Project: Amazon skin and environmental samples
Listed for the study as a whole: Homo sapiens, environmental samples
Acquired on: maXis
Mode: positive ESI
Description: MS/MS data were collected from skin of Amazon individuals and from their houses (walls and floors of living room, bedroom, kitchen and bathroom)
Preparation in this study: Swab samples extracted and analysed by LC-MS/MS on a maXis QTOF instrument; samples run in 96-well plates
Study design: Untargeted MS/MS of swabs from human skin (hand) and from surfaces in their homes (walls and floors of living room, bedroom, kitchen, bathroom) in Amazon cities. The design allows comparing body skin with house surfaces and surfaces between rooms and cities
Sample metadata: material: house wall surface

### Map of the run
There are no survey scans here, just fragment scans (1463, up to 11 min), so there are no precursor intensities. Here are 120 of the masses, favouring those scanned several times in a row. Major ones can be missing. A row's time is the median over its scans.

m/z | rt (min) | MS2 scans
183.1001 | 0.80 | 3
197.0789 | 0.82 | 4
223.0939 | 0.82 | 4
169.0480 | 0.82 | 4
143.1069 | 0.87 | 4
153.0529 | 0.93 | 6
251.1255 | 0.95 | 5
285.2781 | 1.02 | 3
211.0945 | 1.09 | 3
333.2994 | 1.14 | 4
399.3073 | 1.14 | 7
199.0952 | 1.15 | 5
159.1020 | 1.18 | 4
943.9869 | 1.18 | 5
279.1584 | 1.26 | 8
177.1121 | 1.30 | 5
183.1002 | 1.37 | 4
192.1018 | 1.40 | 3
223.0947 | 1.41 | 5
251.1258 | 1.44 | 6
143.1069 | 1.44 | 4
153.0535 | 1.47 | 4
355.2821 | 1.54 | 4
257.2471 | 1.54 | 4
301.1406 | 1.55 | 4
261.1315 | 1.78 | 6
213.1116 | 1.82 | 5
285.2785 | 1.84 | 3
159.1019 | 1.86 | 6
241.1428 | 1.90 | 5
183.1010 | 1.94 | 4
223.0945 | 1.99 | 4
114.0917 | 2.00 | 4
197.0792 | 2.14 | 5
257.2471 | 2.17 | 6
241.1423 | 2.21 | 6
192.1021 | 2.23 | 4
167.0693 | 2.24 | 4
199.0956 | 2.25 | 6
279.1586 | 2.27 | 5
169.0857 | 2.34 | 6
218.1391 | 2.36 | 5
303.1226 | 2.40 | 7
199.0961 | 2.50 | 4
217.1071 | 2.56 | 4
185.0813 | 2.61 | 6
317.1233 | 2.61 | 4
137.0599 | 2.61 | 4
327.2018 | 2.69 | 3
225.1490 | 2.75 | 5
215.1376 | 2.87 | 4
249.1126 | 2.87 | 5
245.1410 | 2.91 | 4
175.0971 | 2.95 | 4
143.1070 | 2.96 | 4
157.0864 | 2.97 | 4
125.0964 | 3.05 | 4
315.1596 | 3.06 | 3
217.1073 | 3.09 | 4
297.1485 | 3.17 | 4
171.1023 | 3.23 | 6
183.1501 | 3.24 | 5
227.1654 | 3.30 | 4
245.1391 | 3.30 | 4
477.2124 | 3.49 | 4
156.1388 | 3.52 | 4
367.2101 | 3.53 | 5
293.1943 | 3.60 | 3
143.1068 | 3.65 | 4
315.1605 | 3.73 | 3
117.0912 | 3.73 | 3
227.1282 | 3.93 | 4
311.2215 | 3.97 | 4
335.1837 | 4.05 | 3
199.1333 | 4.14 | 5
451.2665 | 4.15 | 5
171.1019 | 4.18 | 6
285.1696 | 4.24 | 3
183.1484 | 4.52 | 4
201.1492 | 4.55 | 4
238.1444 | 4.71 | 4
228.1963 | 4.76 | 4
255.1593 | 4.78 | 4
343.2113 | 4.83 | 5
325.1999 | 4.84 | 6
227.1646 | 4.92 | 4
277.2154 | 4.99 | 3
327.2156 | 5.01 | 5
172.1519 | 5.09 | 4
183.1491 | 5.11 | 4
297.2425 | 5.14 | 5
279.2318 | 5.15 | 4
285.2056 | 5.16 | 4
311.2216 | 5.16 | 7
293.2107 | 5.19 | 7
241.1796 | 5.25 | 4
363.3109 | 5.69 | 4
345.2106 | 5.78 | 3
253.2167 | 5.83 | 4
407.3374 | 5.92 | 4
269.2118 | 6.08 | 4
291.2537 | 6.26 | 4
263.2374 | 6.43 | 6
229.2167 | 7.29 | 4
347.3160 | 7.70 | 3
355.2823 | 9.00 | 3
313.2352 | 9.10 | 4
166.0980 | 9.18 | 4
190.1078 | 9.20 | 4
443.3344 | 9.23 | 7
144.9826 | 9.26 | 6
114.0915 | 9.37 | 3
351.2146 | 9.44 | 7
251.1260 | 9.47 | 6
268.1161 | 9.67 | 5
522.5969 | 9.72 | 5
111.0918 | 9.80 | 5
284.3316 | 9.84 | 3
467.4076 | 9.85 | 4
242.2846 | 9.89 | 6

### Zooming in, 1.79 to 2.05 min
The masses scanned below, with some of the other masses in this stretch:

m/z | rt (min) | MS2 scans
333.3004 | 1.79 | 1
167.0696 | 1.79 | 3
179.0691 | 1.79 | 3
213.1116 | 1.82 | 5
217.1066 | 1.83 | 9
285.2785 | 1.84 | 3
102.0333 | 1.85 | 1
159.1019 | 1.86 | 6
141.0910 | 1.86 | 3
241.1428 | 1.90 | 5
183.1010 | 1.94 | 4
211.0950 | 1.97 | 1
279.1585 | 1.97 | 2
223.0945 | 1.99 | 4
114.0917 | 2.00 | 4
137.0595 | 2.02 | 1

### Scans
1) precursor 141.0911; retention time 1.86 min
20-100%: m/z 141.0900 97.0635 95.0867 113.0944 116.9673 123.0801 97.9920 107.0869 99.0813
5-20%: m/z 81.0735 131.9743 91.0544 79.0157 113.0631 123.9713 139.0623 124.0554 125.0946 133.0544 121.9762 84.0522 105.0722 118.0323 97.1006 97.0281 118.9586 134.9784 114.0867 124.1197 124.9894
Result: The ion is C8H13O2+. A better scan would help confirm this.

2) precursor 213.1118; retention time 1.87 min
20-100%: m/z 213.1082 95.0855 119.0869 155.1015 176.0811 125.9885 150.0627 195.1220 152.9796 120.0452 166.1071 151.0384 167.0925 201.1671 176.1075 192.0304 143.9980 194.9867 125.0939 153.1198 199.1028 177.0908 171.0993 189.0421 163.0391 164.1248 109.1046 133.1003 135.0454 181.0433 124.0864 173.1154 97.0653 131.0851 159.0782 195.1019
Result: Neutral losses: H2O to 195.1019, 2 H2O to 177.0908. Fragments with one fitting formula: 124.0864 C6H10N3+, 97.0653 C6H9O+, 95.0855 C7H11+.

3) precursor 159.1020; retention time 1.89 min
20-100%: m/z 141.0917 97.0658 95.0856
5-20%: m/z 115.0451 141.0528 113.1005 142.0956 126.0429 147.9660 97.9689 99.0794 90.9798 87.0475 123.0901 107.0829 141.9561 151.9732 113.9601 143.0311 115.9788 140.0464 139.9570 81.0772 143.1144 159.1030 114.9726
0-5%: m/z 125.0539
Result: Likely formula C8H14O3 ([M+H]+, ion C8H15O3+). Estimated probability 0.75.
Annotated peaks: m/z 95.0856 C7H11+ (CH2O2 + H2O lost) | m/z 97.0658 C6H9O+ (C2H6O2 lost) | m/z 99.0794 C6H11O+ (C2H4O2 lost) | m/z 141.0917 C8H13O2+ (H2O lost) | m/z 159.1030 C8H15O3+ precursor

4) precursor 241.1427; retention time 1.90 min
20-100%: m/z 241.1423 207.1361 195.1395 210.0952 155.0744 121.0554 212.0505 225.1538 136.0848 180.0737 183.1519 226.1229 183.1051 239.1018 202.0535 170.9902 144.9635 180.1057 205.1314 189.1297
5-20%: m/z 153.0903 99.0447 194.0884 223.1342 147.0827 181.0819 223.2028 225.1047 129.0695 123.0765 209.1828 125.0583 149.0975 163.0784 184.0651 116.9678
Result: Ion formula probably C13H21O4+. A better scan would help confirm this. Much of the strong signal is not assigned to this ion.

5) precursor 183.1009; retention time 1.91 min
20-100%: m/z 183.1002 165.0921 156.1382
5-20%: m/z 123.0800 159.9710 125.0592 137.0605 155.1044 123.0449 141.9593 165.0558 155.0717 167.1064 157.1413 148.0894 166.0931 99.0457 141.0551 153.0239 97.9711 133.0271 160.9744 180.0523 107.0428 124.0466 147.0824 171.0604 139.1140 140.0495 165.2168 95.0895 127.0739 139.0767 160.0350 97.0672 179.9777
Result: Ion formula probably C10H15O3+.

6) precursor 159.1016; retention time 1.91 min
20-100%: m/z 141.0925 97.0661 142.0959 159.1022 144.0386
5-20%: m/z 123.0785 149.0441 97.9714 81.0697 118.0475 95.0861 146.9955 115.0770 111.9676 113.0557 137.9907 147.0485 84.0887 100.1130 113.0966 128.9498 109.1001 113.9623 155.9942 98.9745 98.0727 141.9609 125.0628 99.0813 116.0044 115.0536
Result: Likely formula C8H14O3 ([M+H]+, ion C8H15O3+).

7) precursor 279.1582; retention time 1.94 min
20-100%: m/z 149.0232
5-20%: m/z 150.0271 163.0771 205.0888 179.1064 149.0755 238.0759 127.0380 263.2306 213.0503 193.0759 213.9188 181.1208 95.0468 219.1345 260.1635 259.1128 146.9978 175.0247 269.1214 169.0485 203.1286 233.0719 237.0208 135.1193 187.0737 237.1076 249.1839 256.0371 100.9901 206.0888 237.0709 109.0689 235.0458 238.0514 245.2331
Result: Ion formula probably C16H23O4+. Estimated probability 0.66.
Annotated peaks: m/z 127.0380 C6H7O3+ (C10H16O lost) | m/z 149.0232 C8H5O3+ (C8H18O lost) | m/z 169.0485 C8H9O4+ (C8H14 lost) | m/z 179.1064 C11H15O2+ (C5H8O2 lost) | m/z 203.1286 C10H19O4+ (C6H4 lost)
Candidates for C16H22O4 [M+H]+, with the chance of each: Dibutyl phthalate, CCCCOC(=O)c1ccccc1C(=O)OCCCC (0.09) | 2-O-butan-2-yl 1-O-butyl benzene-1,2-dicarboxylate, CCCCOC(=O)c1ccccc1C(=O)OC(C)CC (0.03) | none of these (0.88)

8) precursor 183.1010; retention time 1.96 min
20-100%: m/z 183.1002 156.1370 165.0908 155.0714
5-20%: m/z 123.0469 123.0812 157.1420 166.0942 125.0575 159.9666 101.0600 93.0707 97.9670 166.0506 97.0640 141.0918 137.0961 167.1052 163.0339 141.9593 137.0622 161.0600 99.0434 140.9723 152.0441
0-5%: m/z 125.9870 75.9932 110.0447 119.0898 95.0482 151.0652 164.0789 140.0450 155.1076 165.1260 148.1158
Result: Ion formula probably C10H15O3+.

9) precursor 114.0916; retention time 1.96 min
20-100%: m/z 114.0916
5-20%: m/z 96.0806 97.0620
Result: Likely formula C6H11NO ([M+H]+, ion C6H12NO+). A better scan would help confirm this. Estimated probability 0.83.
Annotated peaks: m/z 96.0806 C6H10N+ (H2O lost) | m/z 114.0916 C6H12NO+ precursor
Candidates for C6H11NO [M+H]+, with the chance of each: 6-iminohexan-3-one, CCC(=O)CCC=N (0.04) | 5-aminohex-3-en-2-one, CC(=O)C=CC(C)N (0.03) | 6-aminohex-3-en-2-one, CC(=O)C=CCCN (0.03) | none of these (0.90)

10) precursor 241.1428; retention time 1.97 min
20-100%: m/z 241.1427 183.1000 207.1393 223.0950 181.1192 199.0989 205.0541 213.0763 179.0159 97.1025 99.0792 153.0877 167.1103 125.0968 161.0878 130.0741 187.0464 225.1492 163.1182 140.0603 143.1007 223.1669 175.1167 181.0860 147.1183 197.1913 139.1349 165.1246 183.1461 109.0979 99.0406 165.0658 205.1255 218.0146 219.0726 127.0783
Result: Ion formula probably C13H21O4+. A better scan would help confirm this. Much of the strong signal is not assigned to this ion.

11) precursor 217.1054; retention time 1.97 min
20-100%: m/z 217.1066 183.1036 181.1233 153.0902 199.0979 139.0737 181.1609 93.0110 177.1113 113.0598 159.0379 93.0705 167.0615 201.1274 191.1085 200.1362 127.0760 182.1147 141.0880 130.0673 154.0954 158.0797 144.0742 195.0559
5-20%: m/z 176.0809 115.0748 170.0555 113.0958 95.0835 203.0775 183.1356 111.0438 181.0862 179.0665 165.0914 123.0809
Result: Neutral losses: CH2O2 + H2O to 153.0902. Fragments with one fitting formula: 170.0555 C6H8N3O3+, 93.0705 C7H9+.

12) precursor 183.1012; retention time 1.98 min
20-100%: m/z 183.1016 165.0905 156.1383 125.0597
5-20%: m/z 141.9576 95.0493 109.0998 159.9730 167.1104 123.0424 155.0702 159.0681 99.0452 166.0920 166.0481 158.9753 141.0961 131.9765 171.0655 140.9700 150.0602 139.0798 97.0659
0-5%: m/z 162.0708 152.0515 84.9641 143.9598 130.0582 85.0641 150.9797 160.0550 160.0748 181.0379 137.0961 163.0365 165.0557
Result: The ion is C10H15O3+.

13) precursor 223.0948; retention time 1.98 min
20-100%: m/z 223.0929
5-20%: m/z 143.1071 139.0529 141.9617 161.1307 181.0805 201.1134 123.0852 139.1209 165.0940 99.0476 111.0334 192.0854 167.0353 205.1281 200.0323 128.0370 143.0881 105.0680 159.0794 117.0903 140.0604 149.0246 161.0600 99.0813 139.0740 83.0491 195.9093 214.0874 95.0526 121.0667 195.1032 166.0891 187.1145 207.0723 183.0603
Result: Ion formula probably C10H16NaO4+.

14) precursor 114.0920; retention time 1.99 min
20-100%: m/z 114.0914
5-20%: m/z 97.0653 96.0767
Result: The ion is C6H12NO+. A better scan would help confirm this. Estimated probability 0.97.
Annotated peaks: m/z 97.0653 C6H9O+ (NH3 lost) | m/z 114.0914 C6H12NO+ precursor

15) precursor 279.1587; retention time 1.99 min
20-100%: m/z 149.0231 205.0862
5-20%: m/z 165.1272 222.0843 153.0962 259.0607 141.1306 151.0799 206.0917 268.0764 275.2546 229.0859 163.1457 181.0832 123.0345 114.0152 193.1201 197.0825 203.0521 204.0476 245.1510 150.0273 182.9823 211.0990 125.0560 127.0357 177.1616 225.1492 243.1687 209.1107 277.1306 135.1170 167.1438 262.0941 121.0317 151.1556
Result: Tentatively Dibutyl phthalate, CCCCOC(=O)c1ccccc1C(=O)OCCCC or a related isomer (C16H22O4, [M+H]+). Much of the strong signal is not assigned to this ion.

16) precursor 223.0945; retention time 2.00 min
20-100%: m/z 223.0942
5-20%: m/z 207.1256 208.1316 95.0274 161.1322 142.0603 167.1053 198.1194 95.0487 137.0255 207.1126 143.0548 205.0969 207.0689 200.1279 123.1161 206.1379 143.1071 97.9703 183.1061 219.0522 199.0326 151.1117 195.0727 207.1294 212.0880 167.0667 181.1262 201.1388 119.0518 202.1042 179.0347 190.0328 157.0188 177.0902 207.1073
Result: Ion formula probably C10H16NaO4+. A better scan would help confirm this.

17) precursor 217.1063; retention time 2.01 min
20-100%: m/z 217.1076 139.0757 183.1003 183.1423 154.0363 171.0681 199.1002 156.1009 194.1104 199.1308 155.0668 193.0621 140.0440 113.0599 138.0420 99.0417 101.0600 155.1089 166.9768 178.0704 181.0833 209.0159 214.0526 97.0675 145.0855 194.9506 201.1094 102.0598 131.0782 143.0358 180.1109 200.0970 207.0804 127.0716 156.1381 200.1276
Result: Ion formula probably C10H17O5+. A better scan would help confirm this. Much of the strong signal is not assigned to this ion.

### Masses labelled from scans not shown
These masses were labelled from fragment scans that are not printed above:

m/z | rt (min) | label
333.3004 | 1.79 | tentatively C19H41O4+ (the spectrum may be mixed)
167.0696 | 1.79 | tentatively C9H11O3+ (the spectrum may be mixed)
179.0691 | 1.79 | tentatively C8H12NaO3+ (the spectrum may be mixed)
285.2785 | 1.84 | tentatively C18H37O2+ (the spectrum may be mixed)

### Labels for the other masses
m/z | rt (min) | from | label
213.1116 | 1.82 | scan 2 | no label
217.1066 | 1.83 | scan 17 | tentatively C10H17O5+ (the spectrum may be mixed)
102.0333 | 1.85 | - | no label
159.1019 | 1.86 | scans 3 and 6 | probably C8H14O3 [M+H]+
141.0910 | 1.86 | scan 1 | probably C8H13O2+
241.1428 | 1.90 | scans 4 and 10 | tentatively C13H21O4+ (the spectrum may be mixed)
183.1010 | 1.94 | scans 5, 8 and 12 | tentatively C10H15O3+
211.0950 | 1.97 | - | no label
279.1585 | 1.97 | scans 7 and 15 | tentatively Dibutyl phthalate or an isomer, C16H22O4 [M+H]+ (the spectrum may be mixed), usually a lab contaminant
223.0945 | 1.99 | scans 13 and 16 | tentatively C10H16NaO4+
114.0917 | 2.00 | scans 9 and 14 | probably C6H11NO [M+H]+
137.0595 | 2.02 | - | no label